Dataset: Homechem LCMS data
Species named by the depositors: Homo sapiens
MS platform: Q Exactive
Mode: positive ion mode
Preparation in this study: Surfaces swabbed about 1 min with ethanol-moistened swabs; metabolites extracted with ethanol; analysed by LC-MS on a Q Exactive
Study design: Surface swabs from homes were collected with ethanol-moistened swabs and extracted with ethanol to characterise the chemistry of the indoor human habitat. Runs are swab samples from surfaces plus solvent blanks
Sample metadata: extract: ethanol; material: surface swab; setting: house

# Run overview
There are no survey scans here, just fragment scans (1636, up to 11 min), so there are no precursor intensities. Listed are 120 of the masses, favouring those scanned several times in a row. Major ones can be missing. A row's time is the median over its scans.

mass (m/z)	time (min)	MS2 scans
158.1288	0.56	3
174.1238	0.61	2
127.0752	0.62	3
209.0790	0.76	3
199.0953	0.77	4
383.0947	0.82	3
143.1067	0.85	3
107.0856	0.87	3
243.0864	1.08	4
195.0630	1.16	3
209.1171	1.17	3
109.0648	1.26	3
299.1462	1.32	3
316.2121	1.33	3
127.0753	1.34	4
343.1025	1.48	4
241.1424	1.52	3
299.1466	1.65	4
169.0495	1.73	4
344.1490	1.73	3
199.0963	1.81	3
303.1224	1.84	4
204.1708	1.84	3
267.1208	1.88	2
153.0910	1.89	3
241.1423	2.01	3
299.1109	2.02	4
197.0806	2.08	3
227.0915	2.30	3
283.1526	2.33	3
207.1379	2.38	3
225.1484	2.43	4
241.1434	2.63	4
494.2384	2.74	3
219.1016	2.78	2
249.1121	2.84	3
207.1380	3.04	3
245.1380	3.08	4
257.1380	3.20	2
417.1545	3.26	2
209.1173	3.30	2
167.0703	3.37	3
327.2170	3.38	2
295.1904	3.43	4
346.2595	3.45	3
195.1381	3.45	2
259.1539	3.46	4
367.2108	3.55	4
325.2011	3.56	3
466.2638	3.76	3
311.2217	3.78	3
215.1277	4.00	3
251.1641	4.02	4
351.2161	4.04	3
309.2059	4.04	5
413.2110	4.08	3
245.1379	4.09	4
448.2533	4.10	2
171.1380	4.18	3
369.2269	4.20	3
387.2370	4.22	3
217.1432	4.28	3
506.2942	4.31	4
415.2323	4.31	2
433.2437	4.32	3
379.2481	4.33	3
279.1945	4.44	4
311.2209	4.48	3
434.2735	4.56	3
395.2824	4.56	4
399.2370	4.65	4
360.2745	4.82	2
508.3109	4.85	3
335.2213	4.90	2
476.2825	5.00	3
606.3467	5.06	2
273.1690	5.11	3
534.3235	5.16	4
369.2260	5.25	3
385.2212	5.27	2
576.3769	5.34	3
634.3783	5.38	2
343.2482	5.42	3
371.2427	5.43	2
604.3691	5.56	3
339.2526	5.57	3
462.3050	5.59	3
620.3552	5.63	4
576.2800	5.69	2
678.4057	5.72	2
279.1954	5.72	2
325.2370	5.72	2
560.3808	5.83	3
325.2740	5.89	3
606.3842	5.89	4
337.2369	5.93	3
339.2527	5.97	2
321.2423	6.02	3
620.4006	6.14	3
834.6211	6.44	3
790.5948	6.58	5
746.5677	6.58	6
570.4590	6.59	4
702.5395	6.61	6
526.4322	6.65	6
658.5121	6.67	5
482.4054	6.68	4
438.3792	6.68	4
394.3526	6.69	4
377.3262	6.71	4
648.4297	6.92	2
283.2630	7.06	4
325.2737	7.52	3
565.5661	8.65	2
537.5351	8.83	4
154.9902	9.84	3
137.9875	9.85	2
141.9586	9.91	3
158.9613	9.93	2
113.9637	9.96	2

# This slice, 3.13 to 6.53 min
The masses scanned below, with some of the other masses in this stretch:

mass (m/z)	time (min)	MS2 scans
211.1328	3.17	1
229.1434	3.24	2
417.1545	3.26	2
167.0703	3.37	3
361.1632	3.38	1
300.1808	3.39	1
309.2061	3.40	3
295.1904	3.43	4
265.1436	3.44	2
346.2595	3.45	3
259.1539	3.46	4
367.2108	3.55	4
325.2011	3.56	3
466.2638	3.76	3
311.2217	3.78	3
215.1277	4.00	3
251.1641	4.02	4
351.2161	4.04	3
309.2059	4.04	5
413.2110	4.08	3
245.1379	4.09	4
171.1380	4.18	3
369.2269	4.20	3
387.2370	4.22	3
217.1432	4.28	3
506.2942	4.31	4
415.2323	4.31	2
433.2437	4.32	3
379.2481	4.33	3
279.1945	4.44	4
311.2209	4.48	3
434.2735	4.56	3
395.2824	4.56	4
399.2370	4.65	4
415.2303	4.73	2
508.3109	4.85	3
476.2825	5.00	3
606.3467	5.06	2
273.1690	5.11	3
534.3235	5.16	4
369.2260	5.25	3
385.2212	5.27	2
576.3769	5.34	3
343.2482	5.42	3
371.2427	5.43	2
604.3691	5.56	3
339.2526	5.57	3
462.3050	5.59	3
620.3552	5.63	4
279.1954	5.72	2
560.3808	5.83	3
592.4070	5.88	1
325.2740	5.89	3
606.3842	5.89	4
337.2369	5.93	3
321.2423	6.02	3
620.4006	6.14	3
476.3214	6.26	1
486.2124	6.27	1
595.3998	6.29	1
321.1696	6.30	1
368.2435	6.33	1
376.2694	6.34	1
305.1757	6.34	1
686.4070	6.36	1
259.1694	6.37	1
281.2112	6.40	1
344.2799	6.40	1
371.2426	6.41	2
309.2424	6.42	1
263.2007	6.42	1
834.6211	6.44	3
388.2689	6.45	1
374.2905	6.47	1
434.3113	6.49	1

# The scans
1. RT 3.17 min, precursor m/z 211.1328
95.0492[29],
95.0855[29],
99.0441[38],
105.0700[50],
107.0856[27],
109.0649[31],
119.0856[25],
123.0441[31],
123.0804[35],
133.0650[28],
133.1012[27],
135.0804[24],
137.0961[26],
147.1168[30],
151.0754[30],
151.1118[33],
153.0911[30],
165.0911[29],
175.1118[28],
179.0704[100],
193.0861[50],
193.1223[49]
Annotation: C12H19O3+; most likely C12H18O3 as [M+H]+. No structure assigned.
Assigned peaks:
  95.0492: C6H7O+
  95.0855: C7H11+
  99.0441: C5H7O2+
  105.0700: C8H9+
  107.0856: C8H11+
  109.0649: C7H9O+
  119.0856: C9H11+ (loss of C3H8O3)
  123.0441: C7H7O2+ (loss of C5H12O)
  133.0650: C9H9O+
  137.0961: C9H13O+ (loss of C3H6O2)
  147.1168: C11H15+ (loss of CH2O2 + H2O)
  151.0754: C9H11O2+ (loss of C3H8O)
  151.1118: C10H15O+ (loss of C2H4O2)
  153.0911: C9H13O2+ (loss of C3H6O)
  165.0911: C10H13O2+ (loss of C2H6O)
  175.1118: C12H15O+ (loss of 2 H2O)
  193.1223: C12H17O2+ (loss of H2O)

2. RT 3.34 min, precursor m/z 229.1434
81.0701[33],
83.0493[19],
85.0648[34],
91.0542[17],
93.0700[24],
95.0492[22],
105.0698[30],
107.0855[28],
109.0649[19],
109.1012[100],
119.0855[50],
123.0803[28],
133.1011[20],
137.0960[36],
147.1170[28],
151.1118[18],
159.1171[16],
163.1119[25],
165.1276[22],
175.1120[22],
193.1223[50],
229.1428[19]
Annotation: C12H21O4+; most likely C12H20O4 as [M+H]+. No structure assigned.
Assigned peaks:
  81.0701: C6H9+
  83.0493: C5H7O+
  85.0648: C5H9O+
  91.0542: C7H7+
  93.0700: C7H9+
  95.0492: C6H7O+
  105.0698: C8H9+
  107.0855: C8H11+
  109.0649: C7H9O+
  109.1012: C8H13+
  119.0855: C9H11+
  137.0960: C9H13O+ (loss of C3H8O3)
  147.1170: C11H15+
  151.1118: C10H15O+ (loss of C2H6O3)
  163.1119: C11H15O+
  165.1276: C11H17O+ (loss of CH2O2 + H2O)
  175.1120: C12H15O+ (loss of 3 H2O)
  193.1223: C12H17O2+ (loss of 2 H2O)
  229.1428: precursor

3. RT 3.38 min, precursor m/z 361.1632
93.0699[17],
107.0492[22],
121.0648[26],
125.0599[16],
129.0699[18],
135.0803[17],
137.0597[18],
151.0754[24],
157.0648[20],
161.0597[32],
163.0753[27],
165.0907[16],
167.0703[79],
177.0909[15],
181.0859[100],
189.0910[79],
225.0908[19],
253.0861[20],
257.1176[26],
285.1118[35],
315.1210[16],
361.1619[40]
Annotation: The ion is C20H25O6+.
Assigned peaks:
  93.0699: C7H9+
  107.0492: C7H7O+
  121.0648: C8H9O+
  125.0599: C7H9O2+
  129.0699: C10H9+
  137.0597: C8H9O2+
  151.0754: C9H11O2+
  157.0648: C11H9O+
  161.0597: C10H9O2+
  163.0753: C10H11O2+
  165.0907: C10H13O2+
  167.0703: C9H11O3+
  177.0909: C11H13O2+
  181.0859: C10H13O3+
  189.0910: C12H13O2+
  225.0908: C15H13O2+
  257.1176: C16H17O3+
  285.1118: C17H17O4+ (loss of C3H8O2)
  361.1619: precursor

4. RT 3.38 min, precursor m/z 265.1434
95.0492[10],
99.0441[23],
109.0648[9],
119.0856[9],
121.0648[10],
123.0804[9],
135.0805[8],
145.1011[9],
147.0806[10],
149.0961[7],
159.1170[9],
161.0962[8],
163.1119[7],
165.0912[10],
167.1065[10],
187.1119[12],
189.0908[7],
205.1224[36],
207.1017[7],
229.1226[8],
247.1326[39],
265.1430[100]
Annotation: The ion is C15H21O4+.
Assigned peaks:
  95.0492: C6H7O+
  99.0441: C5H7O2+
  109.0648: C7H9O+
  119.0856: C9H11+
  121.0648: C8H9O+
  145.1011: C11H13+
  147.0806: C10H11O+
  149.0961: C10H13O+
  159.1170: C12H15+
  161.0962: C11H13O+
  163.1119: C11H15O+
  165.0912: C10H13O2+
  167.1065: C10H15O2+ (loss of C5H6O2)
  187.1119: C13H15O+ (loss of C2H6O3)
  189.0908: C12H13O2+ (loss of C3H8O2)
  205.1224: C13H17O2+ (loss of C2H4O2)
  207.1017: C12H15O3+ (loss of C3H6O)
  229.1226: C15H17O2+ (loss of 2 H2O)
  247.1326: C15H19O3+ (loss of H2O)
  265.1430: precursor

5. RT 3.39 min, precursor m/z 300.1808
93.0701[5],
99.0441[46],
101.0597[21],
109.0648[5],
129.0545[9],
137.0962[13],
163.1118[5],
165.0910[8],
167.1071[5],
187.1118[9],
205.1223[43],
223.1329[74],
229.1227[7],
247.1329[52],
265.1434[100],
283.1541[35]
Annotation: C15H26NO5+; most likely C15H22O5 as [M+NH4]+. No structure assigned.
Assigned peaks:
  93.0701: C7H9+
  99.0441: C5H7O2+
  101.0597: C5H9O2+
  109.0648: C7H9O+
  129.0545: C6H9O3+
  137.0962: C9H13O+
  163.1118: C11H15O+
  165.0910: C10H13O2+
  167.1071: C10H15O2+
  187.1118: C13H15O+
  205.1223: C13H17O2+
  223.1329: C13H19O3+ (loss of C2H7NO2)
  229.1227: C15H17O2+
  247.1329: C15H19O3+ (loss of 2 H2O + NH3)
  265.1434: C15H21O4+ (loss of H2O + NH3)
  283.1541: C15H23O5+ (loss of NH3)
Ranked candidates for C15H22O5 [M+NH4]+:
  13% 2,5,8,11,14-Pentadecanepentone, CC(=O)CCC(=O)CCC(=O)CCC(=O)CCC(C)=O
  87% not listed

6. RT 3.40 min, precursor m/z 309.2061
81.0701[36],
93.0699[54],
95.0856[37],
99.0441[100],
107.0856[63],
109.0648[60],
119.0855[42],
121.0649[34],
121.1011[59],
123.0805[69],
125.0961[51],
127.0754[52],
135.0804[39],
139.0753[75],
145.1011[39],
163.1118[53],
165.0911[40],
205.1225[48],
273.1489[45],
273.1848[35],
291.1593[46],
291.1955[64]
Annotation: The ion is C18H29O4+.
Assigned peaks:
  81.0701: C6H9+
  93.0699: C7H9+
  95.0856: C7H11+
  99.0441: C5H7O2+
  107.0856: C8H11+
  109.0648: C7H9O+
  119.0855: C9H11+
  121.0649: C8H9O+
  127.0754: C7H11O2+
  139.0753: C8H11O2+
  145.1011: C11H13+
  163.1118: C11H15O+
  165.0911: C10H13O2+
  205.1225: C13H17O2+
  273.1848: C18H25O2+ (loss of 2 H2O)
  291.1955: C18H27O3+ (loss of H2O)

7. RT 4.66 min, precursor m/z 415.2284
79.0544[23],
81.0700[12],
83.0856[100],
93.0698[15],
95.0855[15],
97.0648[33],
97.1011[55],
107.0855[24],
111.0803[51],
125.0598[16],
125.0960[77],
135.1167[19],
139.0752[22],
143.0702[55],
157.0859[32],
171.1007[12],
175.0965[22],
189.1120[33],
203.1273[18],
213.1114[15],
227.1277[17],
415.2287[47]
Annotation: Low-mass fragments fit 157.0859 C8H13O3+, 143.0702 C7H11O3+, 135.1167 C10H15+, 125.0598 C7H9O2+, 111.0803 C7H11O+, 107.0855 C8H11+, 97.1011 C7H13+, 97.0648 C6H9O+, 95.0855 C7H11+, 93.0698 C7H9+, 83.0856 C6H11+, 81.0700 C6H9+, 79.0544 C6H7+. Ranked ion formulas (unconfirmed): C16H35N2O10+ 0.08.

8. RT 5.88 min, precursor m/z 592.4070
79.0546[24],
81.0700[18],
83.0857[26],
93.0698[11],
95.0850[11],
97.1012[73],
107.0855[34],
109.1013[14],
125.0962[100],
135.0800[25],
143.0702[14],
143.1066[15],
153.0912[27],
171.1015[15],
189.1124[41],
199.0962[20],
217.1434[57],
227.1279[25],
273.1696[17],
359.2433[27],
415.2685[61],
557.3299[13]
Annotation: Low-mass fragments fit 171.1015 C9H15O3+, 153.0912 C9H13O2+, 143.1066 C8H15O2+, 143.0702 C7H11O3+, 109.1013 C8H13+, 107.0855 C8H11+, 97.1012 C7H13+, 95.0850 C7H11+, 93.0698 C7H9+, 83.0857 C6H11+, 81.0700 C6H9+, 79.0546 C6H7+. Ranked ion formulas (unconfirmed): C30H58NO10+ 0.20.

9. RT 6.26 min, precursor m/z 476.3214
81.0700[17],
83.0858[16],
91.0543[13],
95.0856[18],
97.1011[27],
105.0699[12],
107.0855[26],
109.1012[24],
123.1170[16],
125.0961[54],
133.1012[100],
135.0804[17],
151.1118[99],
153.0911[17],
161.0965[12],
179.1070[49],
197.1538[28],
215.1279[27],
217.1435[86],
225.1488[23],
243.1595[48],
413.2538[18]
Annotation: C24H46NO8+; most likely C24H42O8 as [M+NH4]+. No structure assigned.
Assigned peaks:
  81.0700: C6H9+
  83.0858: C6H11+
  91.0543: C7H7+
  95.0856: C7H11+
  97.1011: C7H13+
  105.0699: C8H9+
  107.0855: C8H11+
  109.1012: C8H13+
  123.1170: C9H15+
  151.1118: C10H15O+
  153.0911: C9H13O2+
  161.0965: C11H13O+
  179.1070: C11H15O2+
  197.1538: C12H21O2+
  215.1279: C11H19O4+
  217.1435: C11H21O4+
  225.1488: C13H21O3+
  243.1595: C13H23O4+
  413.2538: C22H37O7+

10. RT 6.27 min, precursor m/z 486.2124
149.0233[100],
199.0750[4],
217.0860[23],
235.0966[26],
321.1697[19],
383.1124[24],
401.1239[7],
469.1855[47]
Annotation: C26H32NO8+; most likely C26H28O8 as [M+NH4]+. No structure assigned.
Assigned peaks:
  149.0233: C8H5O3+
  199.0750: C13H11O2+
  217.0860: C13H13O3+
  235.0966: C13H15O4+
  321.1697: C18H25O5+
  383.1124: C21H19O7+
  401.1239: C21H21O8+ (loss of C5H11N)
  469.1855: C26H29O8+ (loss of NH3)
Ranked candidates for C26H28O8 [M+NH4]+:
  27% CC1(C)COC(=O)c2ccccc2C(=O)OCC(C)(C)COC(=O)c2ccccc2C(=O)OC1
  9% CC1(C)COC(=O)c2ccc(cc2)C(=O)OCC(C)(C)COC(=O)c2ccc(cc2)C(=O)OC1
  8% CC1(C)COC(=O)c2cccc(c2)C(=O)OCC(C)(C)COC(=O)c2cccc(c2)C(=O)OC1
  7% O=C1OCCCCCOC(=O)c2ccc(cc2)C(=O)OCCCCCOC(=O)c2ccc1cc2
  49% not listed

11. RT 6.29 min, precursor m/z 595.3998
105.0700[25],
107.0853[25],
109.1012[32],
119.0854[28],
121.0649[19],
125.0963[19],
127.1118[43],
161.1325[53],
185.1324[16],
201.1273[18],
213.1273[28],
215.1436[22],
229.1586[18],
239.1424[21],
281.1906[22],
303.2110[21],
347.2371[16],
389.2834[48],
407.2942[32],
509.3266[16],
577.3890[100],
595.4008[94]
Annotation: Tentative composition C37H55O6+. This ion alone may not settle the call.
Assigned peaks:
  105.0700: C8H9+
  107.0853: C8H11+
  109.1012: C8H13+
  119.0854: C9H11+
  121.0649: C8H9O+
  127.1118: C8H15O+
  161.1325: C12H17+
  185.1324: C14H17+
  201.1273: C14H17O+
  213.1273: C15H17O+
  215.1436: C15H19O+
  229.1586: C16H21O+
  239.1424: C17H19O+
  281.1906: C20H25O+
  303.2110: C23H27+
  347.2371: C25H31O+
  389.2834: C28H37O+
  407.2942: C28H39O2+
  509.3266: C32H45O5+ (loss of C5H10O)
  577.3890: C37H53O5+ (loss of H2O)
  595.4008: precursor

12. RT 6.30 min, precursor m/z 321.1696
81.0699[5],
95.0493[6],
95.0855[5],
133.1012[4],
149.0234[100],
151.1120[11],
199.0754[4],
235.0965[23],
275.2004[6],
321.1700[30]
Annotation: Tentative composition C18H25O5+.
Assigned peaks:
  81.0699: C6H9+
  95.0493: C6H7O+
  95.0855: C7H11+
  149.0234: C8H5O3+
  151.1120: C10H15O+
  235.0965: C13H15O4+ (loss of C5H10O)
  321.1700: precursor

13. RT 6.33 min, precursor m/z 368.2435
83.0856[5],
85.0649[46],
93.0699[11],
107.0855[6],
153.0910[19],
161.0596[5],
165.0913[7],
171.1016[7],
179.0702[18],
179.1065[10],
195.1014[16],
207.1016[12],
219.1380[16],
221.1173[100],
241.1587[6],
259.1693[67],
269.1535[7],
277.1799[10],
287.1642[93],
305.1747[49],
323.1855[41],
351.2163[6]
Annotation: C20H34NO5+; most likely C20H30O5 as [M+NH4]+. No structure assigned.
Assigned peaks:
  83.0856: C6H11+
  85.0649: C5H9O+
  93.0699: C7H9+
  107.0855: C8H11+
  153.0910: C9H13O2+
  161.0596: C10H9O2+
  165.0913: C10H13O2+
  171.1016: C9H15O3+
  179.0702: C10H11O3+
  179.1065: C11H15O2+
  195.1014: C11H15O3+
  207.1016: C12H15O3+
  219.1380: C14H19O2+
  221.1173: C13H17O3+
  241.1587: C17H21O+
  259.1693: C17H23O2+
  269.1535: C18H21O2+
  277.1799: C17H25O3+ (loss of C3H9NO2)
  287.1642: C18H23O3+
  305.1747: C18H25O4+
  323.1855: C18H27O5+ (loss of C2H7N)
  351.2163: C20H31O5+ (loss of NH3)

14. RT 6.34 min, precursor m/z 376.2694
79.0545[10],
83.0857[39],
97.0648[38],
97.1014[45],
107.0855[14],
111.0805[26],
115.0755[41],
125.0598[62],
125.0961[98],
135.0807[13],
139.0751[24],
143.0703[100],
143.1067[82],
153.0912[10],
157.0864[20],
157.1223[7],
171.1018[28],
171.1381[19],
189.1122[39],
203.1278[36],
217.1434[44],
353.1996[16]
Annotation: C19H38NO6+; most likely C19H34O6 as [M+NH4]+. No structure assigned. Likely class: Fatty Acyls.
Assigned peaks:
  79.0545: C6H7+
  83.0857: C6H11+
  97.0648: C6H9O+
  97.1014: C7H13+
  107.0855: C8H11+
  111.0805: C7H11O+
  115.0755: C6H11O2+
  125.0598: C7H9O2+
  139.0751: C8H11O2+
  143.0703: C7H11O3+
  143.1067: C8H15O2+
  153.0912: C9H13O2+
  157.0864: C8H13O3+
  157.1223: C9H17O2+
  171.1018: C9H15O3+
  171.1381: C10H19O2+
  189.1122: C9H17O4+
  203.1278: C10H19O4+
  217.1434: C11H21O4+

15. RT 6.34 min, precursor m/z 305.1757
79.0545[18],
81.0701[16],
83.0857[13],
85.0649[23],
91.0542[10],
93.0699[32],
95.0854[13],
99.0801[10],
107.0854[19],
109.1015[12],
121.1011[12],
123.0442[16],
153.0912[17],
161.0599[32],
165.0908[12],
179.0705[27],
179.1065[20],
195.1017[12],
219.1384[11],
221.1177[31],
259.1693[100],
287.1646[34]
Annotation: The ion is C18H25O4+.
Assigned peaks:
  79.0545: C6H7+
  81.0701: C6H9+
  83.0857: C6H11+
  85.0649: C5H9O+
  91.0542: C7H7+
  93.0699: C7H9+
  95.0854: C7H11+
  99.0801: C6H11O+
  107.0854: C8H11+
  109.1015: C8H13+
  123.0442: C7H7O2+
  153.0912: C9H13O2+
  161.0599: C10H9O2+
  165.0908: C10H13O2+
  179.0705: C10H11O3+
  179.1065: C11H15O2+
  195.1017: C11H15O3+
  219.1384: C14H19O2+ (loss of C4H6O2)
  221.1177: C13H17O3+ (loss of C5H8O)
  259.1693: C17H23O2+ (loss of CH2O2)
  287.1646: C18H23O3+ (loss of H2O)

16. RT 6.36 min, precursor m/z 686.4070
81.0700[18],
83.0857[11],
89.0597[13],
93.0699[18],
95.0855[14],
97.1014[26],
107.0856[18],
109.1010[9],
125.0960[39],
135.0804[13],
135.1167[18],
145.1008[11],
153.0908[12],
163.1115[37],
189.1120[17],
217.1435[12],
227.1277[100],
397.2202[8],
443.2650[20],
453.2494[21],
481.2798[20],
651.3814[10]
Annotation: Low-mass fragments fit 163.1115 C11H15O+, 145.1008 C11H13+, 135.1167 C10H15+, 109.1010 C8H13+, 107.0856 C8H11+, 97.1014 C7H13+, 95.0855 C7H11+, 93.0699 C7H9+, 89.0597 C4H9O2+, 83.0857 C6H11+, 81.0700 C6H9+.

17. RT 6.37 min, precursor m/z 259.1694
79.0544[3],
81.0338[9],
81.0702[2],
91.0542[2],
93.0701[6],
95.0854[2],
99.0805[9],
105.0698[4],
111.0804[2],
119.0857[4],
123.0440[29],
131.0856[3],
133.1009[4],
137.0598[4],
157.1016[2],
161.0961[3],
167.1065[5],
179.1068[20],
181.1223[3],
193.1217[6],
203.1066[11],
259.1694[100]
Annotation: The ion is C17H23O2+.
Assigned peaks:
  79.0544: C6H7+
  81.0338: C5H5O+
  81.0702: C6H9+
  91.0542: C7H7+
  93.0701: C7H9+
  95.0854: C7H11+
  99.0805: C6H11O+
  105.0698: C8H9+
  111.0804: C7H11O+
  119.0857: C9H11+
  123.0440: C7H7O2+
  131.0856: C10H11+
  137.0598: C8H9O2+
  157.1016: C12H13+
  161.0961: C11H13O+ (loss of C6H10O)
  167.1065: C10H15O2+ (loss of C7H8)
  179.1068: C11H15O2+ (loss of C6H8)
  181.1223: C11H17O2+ (loss of C6H6)
  193.1217: C12H17O2+ (loss of C5H6)
  203.1066: C13H15O2+ (loss of C4H8)
  259.1694: precursor

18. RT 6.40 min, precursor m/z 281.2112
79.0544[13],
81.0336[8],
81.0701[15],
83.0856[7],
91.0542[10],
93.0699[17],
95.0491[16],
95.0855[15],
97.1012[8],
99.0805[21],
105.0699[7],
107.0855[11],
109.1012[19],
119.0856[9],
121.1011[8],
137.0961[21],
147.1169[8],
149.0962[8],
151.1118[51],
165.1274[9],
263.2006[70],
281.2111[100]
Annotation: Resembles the [M+H-2H2O]+ spectrum of FA 18:2;O3 (m/z 293.2111); the precursor differs by -C. That gives C17H29O3+. Treat the relationship as a lead only.
Assigned peaks:
  79.0544: C6H7+
  81.0701: C6H9+
  83.0856: C6H11+
  91.0542: C7H7+
  93.0699: C7H9+
  95.0491: C6H7O+
  95.0855: C7H11+
  97.1012: C7H13+
  105.0699: C8H9+
  107.0855: C8H11+
  109.1012: C8H13+
  119.0856: C9H11+
  137.0961: C9H13O+
  147.1169: C11H15+
  149.0962: C10H13O+
  151.1118: C10H15O+
  263.2006: C17H27O2+ (loss of H2O)
  281.2111: precursor

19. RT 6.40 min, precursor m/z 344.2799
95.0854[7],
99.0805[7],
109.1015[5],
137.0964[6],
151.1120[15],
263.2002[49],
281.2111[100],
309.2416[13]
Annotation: The ion is C19H38NO4+.
Assigned peaks:
  95.0854: C7H11+
  99.0805: C6H11O+
  109.1015: C8H13+
  137.0964: C9H13O+
  151.1120: C10H15O+
  263.2002: C17H27O2+
  281.2111: C17H29O3+
  309.2416: C19H33O3+ (loss of H2O + NH3)

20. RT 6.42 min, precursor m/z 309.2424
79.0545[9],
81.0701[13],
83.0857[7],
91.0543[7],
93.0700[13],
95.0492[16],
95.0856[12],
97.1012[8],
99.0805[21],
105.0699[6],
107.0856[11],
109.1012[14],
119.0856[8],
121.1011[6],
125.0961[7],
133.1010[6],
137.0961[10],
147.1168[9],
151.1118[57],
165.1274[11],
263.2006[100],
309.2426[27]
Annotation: C19H33O3+; most likely C19H32O3 as [M+H]+. No structure assigned. Likely class: Fatty Acyls.
Assigned peaks:
  79.0545: C6H7+
  81.0701: C6H9+
  83.0857: C6H11+
  91.0543: C7H7+
  93.0700: C7H9+
  95.0492: C6H7O+
  95.0856: C7H11+
  97.1012: C7H13+
  99.0805: C6H11O+
  105.0699: C8H9+
  107.0856: C8H11+
  109.1012: C8H13+
  119.0856: C9H11+
  137.0961: C9H13O+
  147.1168: C11H15+
  151.1118: C10H15O+
  165.1274: C11H17O+
  263.2006: C17H27O2+ (loss of C2H6O)
  309.2426: precursor

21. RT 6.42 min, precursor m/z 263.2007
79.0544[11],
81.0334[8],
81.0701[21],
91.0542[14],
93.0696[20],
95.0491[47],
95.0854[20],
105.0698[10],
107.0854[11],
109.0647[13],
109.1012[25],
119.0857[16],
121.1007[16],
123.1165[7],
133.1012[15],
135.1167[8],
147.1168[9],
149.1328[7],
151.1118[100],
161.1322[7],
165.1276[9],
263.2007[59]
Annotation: The ion is C17H27O2+.
Assigned peaks:
  79.0544: C6H7+
  81.0334: C5H5O+
  81.0701: C6H9+
  91.0542: C7H7+
  93.0696: C7H9+
  95.0491: C6H7O+
  95.0854: C7H11+
  105.0698: C8H9+
  107.0854: C8H11+
  109.0647: C7H9O+
  109.1012: C8H13+
  119.0857: C9H11+
  123.1165: C9H15+
  135.1167: C10H15+
  147.1168: C11H15+
  149.1328: C11H17+
  151.1118: C10H15O+
  161.1322: C12H17+
  165.1276: C11H17O+ (loss of C6H10O)
  263.2007: precursor

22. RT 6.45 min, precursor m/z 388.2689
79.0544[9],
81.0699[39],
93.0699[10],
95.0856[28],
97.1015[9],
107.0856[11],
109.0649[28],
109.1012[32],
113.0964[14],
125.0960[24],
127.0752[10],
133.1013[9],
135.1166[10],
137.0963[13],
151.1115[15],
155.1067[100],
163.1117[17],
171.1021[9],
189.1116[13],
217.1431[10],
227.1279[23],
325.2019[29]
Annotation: The ion is C20H38NO6+.
Assigned peaks:
  79.0544: C6H7+
  81.0699: C6H9+
  93.0699: C7H9+
  95.0856: C7H11+
  97.1015: C7H13+
  107.0856: C8H11+
  109.0649: C7H9O+
  109.1012: C8H13+
  113.0964: C7H13O+
  127.0752: C7H11O2+
  135.1166: C10H15+
  137.0963: C9H13O+
  151.1115: C10H15O+
  155.1067: C9H15O2+
  163.1117: C11H15O+
  171.1021: C9H15O3+
  189.1116: C9H17O4+
  217.1431: C11H21O4+
  227.1279: C12H19O4+
  325.2019: C18H29O5+

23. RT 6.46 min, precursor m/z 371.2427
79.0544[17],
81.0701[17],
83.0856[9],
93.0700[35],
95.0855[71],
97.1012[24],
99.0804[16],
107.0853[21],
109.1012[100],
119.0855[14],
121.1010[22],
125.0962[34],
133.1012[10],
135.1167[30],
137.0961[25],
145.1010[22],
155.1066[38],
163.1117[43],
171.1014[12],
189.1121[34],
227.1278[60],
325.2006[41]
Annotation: The ion is C20H35O6+.
Assigned peaks:
  79.0544: C6H7+
  81.0701: C6H9+
  83.0856: C6H11+
  93.0700: C7H9+
  95.0855: C7H11+
  97.1012: C7H13+
  99.0804: C6H11O+
  107.0853: C8H11+
  109.1012: C8H13+
  119.0855: C9H11+
  135.1167: C10H15+
  137.0961: C9H13O+
  145.1010: C11H13+
  155.1066: C9H15O2+
  163.1117: C11H15O+
  171.1014: C9H15O3+
  189.1121: C9H17O4+
  227.1278: C12H19O4+
  325.2006: C18H29O5+ (loss of C2H6O)

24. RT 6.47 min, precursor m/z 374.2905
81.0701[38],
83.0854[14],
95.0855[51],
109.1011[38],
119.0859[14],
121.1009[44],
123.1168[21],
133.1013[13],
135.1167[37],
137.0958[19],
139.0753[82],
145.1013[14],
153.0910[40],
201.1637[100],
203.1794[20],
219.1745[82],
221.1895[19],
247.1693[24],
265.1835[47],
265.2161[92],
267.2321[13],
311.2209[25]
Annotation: C20H40NO5+; most likely C20H36O5 as [M+NH4]+. No structure assigned.
Assigned peaks:
  81.0701: C6H9+
  83.0854: C6H11+
  95.0855: C7H11+
  109.1011: C8H13+
  119.0859: C9H11+
  123.1168: C9H15+
  135.1167: C10H15+
  137.0958: C9H13O+
  139.0753: C8H11O2+
  145.1013: C11H13+
  153.0910: C9H13O2+
  201.1637: C15H21+
  203.1794: C15H23+
  265.2161: C17H29O2+
  267.2321: C17H31O2+
  311.2209: C18H31O4+

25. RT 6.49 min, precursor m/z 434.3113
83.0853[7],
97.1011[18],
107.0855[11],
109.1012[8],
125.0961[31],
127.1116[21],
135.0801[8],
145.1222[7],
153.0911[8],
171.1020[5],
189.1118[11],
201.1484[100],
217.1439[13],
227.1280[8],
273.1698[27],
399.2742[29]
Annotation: C22H44NO7+; most likely C22H40O7 as [M+NH4]+. No structure assigned. Likely class: Glycerolipids.
Assigned peaks:
  83.0853: C6H11+
  97.1011: C7H13+
  107.0855: C8H11+
  109.1012: C8H13+
  127.1116: C8H15O+
  145.1222: C8H17O2+
  153.0911: C9H13O2+
  171.1020: C9H15O3+
  189.1118: C9H17O4+
  201.1484: C11H21O3+
  217.1439: C11H21O4+
  227.1280: C12H19O4+
  273.1698: C14H25O5+
  399.2742: C22H39O6+ (loss of H2O + NH3)
Ranked candidates for C22H40O7 [M+NH4]+:
  5% CCCCCCCC(=O)OCC(CO)OC(=O)CCCCCCCC(=O)OCC (in silico)
  5% CCCCCCCC(=O)OCC(O)COC(=O)CCCCCCCC(=O)OCC (in silico)
  4% CCCCCCCC(=O)OC(CO)COC(=O)CCCCCCCC(=O)OCC (in silico)
  86% not listed

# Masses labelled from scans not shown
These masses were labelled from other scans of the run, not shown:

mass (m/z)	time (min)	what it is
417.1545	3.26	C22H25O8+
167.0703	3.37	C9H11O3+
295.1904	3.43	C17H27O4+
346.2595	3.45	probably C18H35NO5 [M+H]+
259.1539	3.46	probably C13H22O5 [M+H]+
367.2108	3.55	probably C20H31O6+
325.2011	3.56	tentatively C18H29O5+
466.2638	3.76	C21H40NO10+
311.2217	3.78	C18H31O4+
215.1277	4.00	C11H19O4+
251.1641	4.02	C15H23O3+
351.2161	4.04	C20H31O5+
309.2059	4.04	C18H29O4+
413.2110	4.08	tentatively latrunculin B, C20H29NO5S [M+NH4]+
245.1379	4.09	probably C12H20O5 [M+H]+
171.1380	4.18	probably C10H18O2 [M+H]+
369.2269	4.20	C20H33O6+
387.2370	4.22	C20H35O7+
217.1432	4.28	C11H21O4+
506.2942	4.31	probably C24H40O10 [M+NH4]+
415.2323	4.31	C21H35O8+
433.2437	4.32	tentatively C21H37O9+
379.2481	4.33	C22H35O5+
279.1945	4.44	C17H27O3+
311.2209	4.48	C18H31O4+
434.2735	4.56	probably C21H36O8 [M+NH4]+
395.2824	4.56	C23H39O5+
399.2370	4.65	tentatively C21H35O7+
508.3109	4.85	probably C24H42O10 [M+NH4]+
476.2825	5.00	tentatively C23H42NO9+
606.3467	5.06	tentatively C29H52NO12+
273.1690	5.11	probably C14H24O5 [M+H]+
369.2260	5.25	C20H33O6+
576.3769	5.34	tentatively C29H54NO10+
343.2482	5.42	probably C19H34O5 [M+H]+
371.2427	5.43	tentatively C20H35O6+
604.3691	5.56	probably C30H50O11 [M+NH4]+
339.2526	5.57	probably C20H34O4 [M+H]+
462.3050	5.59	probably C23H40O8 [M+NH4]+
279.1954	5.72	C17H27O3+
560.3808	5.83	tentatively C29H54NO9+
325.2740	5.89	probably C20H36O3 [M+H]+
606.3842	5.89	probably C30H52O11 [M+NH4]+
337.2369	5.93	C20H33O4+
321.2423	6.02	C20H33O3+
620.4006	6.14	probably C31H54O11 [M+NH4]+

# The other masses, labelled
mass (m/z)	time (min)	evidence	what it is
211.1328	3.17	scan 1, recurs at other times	probably C12H18O3 [M+H]+ (perhaps background, or a peak's tail)
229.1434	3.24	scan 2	probably C12H20O4 [M+H]+
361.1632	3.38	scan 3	C20H25O6+
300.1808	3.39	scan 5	probably C15H22O5 [M+NH4]+
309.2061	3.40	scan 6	C18H29O4+
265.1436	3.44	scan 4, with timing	probably [M+H-H2O]+ of the molecule that gives 300.1808 (C15H22O5)
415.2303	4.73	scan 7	unknown
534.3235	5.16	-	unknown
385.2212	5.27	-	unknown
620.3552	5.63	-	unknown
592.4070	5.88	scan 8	unknown
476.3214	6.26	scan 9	probably C24H42O8 [M+NH4]+
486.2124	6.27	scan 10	probably C26H28O8 [M+NH4]+
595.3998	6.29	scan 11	tentatively C37H55O6+
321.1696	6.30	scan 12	tentatively C18H25O5+
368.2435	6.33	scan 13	probably C20H30O5 [M+NH4]+
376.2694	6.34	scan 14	probably C19H34O6 [M+NH4]+
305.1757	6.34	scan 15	C18H25O4+
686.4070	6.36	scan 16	unknown
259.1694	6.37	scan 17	C17H23O2+
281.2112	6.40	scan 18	C17H29O3+
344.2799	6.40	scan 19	C19H38NO4+
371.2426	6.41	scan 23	C20H35O6+
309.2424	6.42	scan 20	probably C19H32O3 [M+H]+
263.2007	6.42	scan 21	C17H27O2+
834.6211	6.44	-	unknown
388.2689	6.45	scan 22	C20H38NO6+
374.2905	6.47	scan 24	probably C20H36O5 [M+NH4]+
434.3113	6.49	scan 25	probably C22H40O7 [M+NH4]+

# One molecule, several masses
- At 3.39 min, 2 masses probably come from one molecule, C15H22O5: 300.1808 [M+NH4]+ and 265.1436 [M+H-H2O]+.